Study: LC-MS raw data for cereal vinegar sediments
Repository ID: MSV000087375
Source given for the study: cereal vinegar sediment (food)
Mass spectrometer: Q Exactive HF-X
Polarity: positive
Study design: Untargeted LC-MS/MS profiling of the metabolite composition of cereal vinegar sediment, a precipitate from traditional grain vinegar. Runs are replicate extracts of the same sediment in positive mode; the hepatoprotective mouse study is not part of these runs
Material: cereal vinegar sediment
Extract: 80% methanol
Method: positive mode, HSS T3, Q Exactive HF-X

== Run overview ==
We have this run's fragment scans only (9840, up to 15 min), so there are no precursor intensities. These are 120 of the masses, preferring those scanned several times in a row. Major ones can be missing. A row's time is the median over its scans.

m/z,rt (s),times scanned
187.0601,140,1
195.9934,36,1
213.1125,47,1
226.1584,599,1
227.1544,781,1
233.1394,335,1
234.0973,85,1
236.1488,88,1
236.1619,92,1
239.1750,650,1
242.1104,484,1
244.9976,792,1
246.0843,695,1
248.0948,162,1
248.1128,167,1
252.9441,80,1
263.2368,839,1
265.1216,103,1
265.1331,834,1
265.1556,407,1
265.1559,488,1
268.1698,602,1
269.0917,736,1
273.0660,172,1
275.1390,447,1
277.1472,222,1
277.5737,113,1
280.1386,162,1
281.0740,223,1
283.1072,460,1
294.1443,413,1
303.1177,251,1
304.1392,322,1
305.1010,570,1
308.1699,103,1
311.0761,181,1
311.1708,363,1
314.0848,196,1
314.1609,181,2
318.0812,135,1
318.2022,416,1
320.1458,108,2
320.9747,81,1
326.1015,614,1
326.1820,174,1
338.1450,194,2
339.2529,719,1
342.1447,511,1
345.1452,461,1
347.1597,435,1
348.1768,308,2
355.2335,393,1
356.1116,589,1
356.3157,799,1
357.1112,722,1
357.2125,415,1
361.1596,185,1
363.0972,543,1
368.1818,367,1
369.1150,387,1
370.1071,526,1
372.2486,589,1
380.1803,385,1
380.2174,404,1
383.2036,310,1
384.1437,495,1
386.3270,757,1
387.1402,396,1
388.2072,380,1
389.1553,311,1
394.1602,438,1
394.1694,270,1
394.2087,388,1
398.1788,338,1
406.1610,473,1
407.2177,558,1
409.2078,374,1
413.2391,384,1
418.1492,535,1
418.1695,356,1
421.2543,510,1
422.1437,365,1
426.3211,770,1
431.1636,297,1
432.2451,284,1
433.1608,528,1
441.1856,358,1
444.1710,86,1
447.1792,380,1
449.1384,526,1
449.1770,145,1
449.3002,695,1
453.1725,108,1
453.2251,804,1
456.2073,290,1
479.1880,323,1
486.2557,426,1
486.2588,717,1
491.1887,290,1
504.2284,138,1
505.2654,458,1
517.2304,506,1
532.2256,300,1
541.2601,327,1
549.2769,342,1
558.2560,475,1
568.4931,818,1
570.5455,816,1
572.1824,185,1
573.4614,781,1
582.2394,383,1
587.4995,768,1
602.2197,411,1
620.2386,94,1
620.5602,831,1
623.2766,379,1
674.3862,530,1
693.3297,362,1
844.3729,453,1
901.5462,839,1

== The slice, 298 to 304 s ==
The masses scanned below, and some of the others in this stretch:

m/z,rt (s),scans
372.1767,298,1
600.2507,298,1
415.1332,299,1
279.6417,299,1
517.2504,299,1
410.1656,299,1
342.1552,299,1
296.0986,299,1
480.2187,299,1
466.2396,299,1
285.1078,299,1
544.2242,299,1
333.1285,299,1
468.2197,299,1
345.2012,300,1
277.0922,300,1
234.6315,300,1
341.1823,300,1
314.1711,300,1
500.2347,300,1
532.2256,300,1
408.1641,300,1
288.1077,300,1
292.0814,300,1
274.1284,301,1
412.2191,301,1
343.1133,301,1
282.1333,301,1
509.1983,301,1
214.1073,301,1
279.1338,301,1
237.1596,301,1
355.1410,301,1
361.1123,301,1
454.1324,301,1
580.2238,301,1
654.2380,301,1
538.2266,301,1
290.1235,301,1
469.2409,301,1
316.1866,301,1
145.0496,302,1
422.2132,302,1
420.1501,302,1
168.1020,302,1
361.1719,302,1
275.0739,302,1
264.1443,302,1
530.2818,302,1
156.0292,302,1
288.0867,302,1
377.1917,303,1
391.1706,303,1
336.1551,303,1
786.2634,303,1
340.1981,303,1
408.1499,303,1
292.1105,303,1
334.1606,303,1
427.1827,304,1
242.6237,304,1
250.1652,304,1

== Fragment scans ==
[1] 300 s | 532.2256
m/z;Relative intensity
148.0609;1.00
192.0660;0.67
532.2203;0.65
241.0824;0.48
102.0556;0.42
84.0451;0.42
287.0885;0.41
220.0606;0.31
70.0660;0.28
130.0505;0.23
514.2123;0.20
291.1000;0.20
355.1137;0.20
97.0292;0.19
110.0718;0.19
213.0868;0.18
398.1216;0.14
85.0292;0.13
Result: Formula candidates: C22H30N9O7+ 0.18. Fragments with one fitting formula: 148.0609 C5H10NO4+, 130.0505 C5H8NO3+, 102.0556 C4H8NO2+, 84.0451 C4H6NO+, 70.0660 C4H8N+. Commonly read as 84.0451 (glutamate or glutamine fragment), 70.0660 (proline immonium), though other structures fit.

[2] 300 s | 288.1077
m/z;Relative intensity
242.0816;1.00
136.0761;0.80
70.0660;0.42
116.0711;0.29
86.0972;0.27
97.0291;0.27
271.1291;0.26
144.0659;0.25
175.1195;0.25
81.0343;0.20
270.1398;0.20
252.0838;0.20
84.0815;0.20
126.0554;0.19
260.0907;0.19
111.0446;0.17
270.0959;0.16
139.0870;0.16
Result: Tentative composition C12H18NO7+.

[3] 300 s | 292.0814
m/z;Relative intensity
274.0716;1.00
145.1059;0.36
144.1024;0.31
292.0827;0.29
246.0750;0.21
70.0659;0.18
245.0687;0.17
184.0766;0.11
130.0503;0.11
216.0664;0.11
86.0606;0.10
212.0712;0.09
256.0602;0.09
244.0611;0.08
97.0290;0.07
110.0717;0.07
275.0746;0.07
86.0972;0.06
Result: Likely formula C14H13NO6 ([M+H]+, ion C14H14NO6+).

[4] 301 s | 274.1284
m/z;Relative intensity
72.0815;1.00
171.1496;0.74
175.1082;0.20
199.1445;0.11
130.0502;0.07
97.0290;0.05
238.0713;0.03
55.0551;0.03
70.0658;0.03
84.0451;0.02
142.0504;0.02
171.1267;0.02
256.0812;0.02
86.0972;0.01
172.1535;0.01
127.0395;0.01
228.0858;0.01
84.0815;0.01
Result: Tentative composition C12H20NO6+. Some main peaks are unassigned, so the spectrum may be mixed.

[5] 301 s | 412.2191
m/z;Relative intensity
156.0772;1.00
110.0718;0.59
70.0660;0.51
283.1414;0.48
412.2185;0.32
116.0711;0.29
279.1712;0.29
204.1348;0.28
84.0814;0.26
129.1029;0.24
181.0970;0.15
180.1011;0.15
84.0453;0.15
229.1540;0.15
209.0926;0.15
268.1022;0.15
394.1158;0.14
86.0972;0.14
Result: Formula candidates: C18H30N5O6+ 0.18. Fragments with one fitting formula: 156.0772 C6H10N3O2+, 116.0711 C5H10NO2+, 110.0718 C5H8N3+, 84.0814 C5H10N+, 70.0660 C4H8N+. Commonly read as 110.0718 (histidine immonium), 84.0814 (lysine or pipecolate immonium), 70.0660 (proline immonium), though other structures fit.

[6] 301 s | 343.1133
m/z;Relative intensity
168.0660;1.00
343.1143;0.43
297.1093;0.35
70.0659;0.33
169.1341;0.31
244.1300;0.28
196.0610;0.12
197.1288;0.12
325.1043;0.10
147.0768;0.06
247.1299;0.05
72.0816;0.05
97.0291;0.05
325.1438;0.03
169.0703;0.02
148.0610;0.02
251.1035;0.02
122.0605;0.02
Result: Composition C14H19N2O8+; not identified further. Class: Carboxylic acids and derivatives.

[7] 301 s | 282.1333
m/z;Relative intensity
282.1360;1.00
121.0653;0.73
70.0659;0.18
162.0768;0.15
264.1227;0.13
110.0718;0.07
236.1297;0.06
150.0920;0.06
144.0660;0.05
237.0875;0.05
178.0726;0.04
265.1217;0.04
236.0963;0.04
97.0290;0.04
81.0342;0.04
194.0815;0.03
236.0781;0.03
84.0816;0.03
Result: Composition C14H20NO5+; not identified further.

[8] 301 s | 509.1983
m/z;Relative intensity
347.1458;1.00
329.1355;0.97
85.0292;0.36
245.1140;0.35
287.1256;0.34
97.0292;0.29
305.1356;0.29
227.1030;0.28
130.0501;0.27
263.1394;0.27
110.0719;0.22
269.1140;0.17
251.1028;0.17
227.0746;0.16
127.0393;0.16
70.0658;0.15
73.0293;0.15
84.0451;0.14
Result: Likely formula C20H32N2O13 ([M+H]+, ion C20H33N2O13+).

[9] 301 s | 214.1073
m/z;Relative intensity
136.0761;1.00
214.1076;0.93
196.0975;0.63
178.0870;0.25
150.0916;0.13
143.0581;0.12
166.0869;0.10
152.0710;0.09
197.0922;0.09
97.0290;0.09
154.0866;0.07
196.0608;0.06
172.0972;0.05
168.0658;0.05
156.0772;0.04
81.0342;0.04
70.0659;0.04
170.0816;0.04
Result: Composition C10H16NO4+; not identified further.

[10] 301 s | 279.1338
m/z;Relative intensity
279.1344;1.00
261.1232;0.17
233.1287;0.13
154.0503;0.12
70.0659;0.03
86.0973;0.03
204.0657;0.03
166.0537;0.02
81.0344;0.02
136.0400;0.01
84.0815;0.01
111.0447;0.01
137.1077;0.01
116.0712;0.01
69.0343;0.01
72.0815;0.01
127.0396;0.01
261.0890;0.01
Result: Likely formula C14H18N2O4 ([M+H]+, ion C14H19N2O4+).

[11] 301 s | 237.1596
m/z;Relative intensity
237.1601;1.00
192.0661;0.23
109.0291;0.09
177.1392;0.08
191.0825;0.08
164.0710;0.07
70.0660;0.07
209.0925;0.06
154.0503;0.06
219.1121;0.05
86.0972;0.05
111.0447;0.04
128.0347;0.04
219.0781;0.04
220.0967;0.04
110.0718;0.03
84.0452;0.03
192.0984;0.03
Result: Precursor loses C2H4O2 to 177.1392. Fragments with one fitting formula: 111.0447 C6H7O2+, 109.0291 C6H5O2+, 86.0972 C5H12N+, 84.0452 C4H6NO+, 70.0660 C4H8N+. Commonly read as 86.0972 (leucine or isoleucine immonium), 70.0660 (proline immonium), though other structures fit.

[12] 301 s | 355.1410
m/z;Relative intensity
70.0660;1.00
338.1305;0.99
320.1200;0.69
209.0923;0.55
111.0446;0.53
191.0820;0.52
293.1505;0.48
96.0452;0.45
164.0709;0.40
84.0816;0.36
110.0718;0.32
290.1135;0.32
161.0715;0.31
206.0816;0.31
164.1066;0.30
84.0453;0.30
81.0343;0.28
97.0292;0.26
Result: Fragments with one fitting formula: 111.0446 C6H7O2+, 110.0718 C5H8N3+, 96.0452 C5H6NO+, 84.0816 C5H10N+, 70.0660 C4H8N+. Commonly read as 110.0718 (histidine immonium), 84.0816 (lysine or pipecolate immonium), 70.0660 (proline immonium), though other structures fit.

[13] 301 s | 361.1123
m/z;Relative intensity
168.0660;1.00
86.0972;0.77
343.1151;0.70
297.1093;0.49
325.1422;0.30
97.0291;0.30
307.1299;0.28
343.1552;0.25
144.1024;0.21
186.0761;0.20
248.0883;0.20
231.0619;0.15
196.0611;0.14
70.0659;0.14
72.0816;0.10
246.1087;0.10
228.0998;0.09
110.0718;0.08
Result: Fragments with one fitting formula: 168.0660 C8H10NO3+, 144.1024 C7H14NO2+, 97.0291 C5H5O2+, 86.0972 C5H12N+, 70.0659 C4H8N+. Commonly read as 86.0972 (leucine or isoleucine immonium), though other structures fit.

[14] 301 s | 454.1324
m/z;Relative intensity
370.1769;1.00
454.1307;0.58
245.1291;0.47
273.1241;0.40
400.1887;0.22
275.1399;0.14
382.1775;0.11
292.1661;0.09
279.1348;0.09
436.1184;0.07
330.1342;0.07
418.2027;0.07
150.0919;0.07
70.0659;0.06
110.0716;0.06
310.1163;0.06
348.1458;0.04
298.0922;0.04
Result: Fragments with one fitting formula: 150.0919 C9H12NO+, 110.0716 C5H8N3+, 70.0659 C4H8N+.

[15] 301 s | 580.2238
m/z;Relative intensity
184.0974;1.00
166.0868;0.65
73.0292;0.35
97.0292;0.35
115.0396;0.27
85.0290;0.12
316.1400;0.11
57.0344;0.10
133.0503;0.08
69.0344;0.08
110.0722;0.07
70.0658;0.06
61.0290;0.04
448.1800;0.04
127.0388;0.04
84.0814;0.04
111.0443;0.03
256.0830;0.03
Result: Tentative composition C24H38NO15+.

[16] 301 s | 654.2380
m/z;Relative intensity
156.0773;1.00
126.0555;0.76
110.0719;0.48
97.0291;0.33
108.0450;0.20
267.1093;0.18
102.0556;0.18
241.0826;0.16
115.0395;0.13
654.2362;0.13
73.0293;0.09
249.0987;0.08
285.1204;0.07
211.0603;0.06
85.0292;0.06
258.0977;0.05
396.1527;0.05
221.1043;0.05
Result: Fragments with one fitting formula: 156.0773 C6H10N3O2+, 126.0555 C6H8NO2+, 110.0719 C5H8N3+, 108.0450 C6H6NO+, 97.0291 C5H5O2+. Commonly read as 110.0719 (histidine immonium), though other structures fit.

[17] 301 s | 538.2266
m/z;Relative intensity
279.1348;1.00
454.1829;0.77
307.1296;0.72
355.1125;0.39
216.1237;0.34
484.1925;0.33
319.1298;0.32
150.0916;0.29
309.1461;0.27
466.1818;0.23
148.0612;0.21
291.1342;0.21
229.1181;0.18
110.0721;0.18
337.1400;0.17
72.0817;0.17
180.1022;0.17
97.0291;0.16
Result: Fragments with one fitting formula: 150.0916 C9H12NO+, 148.0612 C5H10NO4+, 110.0721 C5H8N3+, 97.0291 C5H5O2+. Commonly read as 110.0721 (histidine immonium), though other structures fit.

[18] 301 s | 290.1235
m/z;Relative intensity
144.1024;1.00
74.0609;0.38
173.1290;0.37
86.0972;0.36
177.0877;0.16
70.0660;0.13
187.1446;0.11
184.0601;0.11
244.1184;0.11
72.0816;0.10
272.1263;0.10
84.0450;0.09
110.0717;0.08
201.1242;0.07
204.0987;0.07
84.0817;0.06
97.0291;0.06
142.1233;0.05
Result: Tentative composition C12H20NO7+.

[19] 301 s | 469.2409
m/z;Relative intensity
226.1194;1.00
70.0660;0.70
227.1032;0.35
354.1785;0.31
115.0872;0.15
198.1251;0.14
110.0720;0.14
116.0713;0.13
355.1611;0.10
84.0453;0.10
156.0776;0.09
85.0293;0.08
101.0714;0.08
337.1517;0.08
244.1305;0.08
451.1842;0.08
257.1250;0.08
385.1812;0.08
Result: Likely formula C20H32N6O7 ([M+H]+, ion C20H33N6O7+). Class: Polypeptides.
Candidates for C20H32N6O7 [M+H]+, with the chance of each: NC(=O)CCC(NC(=O)C1CCCN1)C(=O)NC(CCC(N)=O)C(=O)N1CCCC1C(=O)O (in silico): 0.16; not listed: 0.84

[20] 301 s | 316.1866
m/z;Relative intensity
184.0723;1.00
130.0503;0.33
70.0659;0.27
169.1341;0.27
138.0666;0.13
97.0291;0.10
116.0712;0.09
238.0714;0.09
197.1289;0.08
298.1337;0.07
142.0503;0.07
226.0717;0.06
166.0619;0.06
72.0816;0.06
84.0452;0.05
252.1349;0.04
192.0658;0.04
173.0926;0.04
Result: Fragments with one fitting formula: 169.1341 C9H17N2O+, 138.0666 C6H8N3O+, 130.0503 C5H8NO3+, 97.0291 C5H5O2+, 70.0659 C4H8N+. Commonly read as 70.0659 (proline immonium), though other structures fit.

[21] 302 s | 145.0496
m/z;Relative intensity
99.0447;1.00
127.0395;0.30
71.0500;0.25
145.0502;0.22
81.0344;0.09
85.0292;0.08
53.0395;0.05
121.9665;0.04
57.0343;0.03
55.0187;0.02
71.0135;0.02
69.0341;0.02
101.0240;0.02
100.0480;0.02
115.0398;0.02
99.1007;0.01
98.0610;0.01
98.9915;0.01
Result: Composition C6H9O4+; not identified further.

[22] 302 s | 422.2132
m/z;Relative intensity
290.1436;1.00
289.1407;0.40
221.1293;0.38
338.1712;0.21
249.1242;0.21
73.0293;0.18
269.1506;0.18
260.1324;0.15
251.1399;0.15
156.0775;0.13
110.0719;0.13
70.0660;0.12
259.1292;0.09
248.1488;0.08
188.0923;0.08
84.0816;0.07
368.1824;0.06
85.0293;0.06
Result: Fragments with one fitting formula: 156.0775 C6H10N3O2+, 110.0719 C5H8N3+, 85.0293 C4H5O2+, 84.0816 C5H10N+, 73.0293 C3H5O2+.

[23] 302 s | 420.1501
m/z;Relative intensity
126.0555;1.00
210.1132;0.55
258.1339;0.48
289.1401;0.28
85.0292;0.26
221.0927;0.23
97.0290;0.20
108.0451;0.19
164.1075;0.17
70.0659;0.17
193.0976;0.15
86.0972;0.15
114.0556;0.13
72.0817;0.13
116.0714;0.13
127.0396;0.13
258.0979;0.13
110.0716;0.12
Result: Precursor loses C6H10O5 to 258.0979. Fragments with one fitting formula: 164.1075 C10H14NO+, 126.0555 C6H8NO2+, 108.0451 C6H6NO+, 97.0290 C5H5O2+, 85.0292 C4H5O2+.

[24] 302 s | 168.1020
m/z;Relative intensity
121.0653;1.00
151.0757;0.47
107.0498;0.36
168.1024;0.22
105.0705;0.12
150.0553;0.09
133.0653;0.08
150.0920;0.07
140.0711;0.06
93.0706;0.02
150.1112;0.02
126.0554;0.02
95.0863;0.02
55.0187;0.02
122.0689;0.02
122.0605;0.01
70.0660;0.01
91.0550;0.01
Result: Composition C9H14NO2+; not identified further.

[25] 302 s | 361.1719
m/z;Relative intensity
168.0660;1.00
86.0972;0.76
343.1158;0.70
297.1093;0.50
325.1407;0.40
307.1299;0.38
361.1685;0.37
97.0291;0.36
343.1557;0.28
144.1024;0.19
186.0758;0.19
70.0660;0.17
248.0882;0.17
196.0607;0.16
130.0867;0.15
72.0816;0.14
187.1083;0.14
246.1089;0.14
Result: Fragments with one fitting formula: 168.0660 C8H10NO3+, 144.1024 C7H14NO2+, 97.0291 C5H5O2+, 86.0972 C5H12N+, 70.0660 C4H8N+. Commonly read as 86.0972 (leucine or isoleucine immonium), 70.0660 (proline immonium), though other structures fit.

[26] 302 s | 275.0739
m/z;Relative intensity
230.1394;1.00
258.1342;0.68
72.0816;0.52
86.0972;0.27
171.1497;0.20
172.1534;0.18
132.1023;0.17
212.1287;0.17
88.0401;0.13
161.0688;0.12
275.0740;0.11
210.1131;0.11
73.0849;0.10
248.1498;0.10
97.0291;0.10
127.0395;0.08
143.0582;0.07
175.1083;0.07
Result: Fragments with one fitting formula: 97.0291 C5H5O2+, 88.0401 C3H6NO2+, 72.0816 C4H10N+.

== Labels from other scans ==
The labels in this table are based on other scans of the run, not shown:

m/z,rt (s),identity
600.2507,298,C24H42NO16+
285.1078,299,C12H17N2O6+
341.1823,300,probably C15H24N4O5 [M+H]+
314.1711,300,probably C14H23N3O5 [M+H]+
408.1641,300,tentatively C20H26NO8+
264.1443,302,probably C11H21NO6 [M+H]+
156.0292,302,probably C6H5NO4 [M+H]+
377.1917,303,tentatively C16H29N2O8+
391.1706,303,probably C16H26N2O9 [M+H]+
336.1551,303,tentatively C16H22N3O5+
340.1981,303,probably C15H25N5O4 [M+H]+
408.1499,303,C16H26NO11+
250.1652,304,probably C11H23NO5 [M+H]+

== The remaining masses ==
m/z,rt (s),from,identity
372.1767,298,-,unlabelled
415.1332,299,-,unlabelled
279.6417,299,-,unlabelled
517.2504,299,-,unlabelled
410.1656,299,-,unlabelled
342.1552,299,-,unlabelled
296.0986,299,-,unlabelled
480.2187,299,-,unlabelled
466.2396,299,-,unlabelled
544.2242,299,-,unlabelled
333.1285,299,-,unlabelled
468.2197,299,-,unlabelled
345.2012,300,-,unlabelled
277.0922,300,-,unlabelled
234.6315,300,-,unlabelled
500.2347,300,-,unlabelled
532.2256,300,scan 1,unlabelled
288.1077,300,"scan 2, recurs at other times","tentatively C12H18NO7+ (perhaps background, or a peak's tail)"
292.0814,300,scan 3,probably C14H13NO6 [M+H]+
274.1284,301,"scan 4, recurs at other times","tentatively C12H20NO6+ (the spectrum may be mixed) (perhaps background, or a peak's tail)"
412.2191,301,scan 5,unlabelled
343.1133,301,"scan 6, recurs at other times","C14H19N2O8+ (perhaps background, or a peak's tail)"
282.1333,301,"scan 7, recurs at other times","C14H20NO5+ (perhaps background, or a peak's tail)"
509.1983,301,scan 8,probably C20H32N2O13 [M+H]+
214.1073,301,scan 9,C10H16NO4+
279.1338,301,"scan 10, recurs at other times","probably C14H18N2O4 [M+H]+ (perhaps background, or a peak's tail)"
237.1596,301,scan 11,unlabelled
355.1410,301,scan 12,unlabelled
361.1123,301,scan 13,unlabelled
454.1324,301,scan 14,unlabelled
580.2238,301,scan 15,tentatively C24H38NO15+
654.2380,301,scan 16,unlabelled
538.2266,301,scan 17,unlabelled
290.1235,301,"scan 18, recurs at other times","tentatively C12H20NO7+ (perhaps background, or a peak's tail)"
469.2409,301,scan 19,probably C20H32N6O7 [M+H]+
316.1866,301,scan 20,unlabelled
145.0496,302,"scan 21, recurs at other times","C6H9O4+ (perhaps background, or a peak's tail)"
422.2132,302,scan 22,unlabelled
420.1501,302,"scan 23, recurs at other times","unlabelled (perhaps background, or a peak's tail)"
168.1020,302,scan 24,C9H14NO2+
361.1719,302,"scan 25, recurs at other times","unlabelled (perhaps background, or a peak's tail)"
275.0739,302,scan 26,unlabelled
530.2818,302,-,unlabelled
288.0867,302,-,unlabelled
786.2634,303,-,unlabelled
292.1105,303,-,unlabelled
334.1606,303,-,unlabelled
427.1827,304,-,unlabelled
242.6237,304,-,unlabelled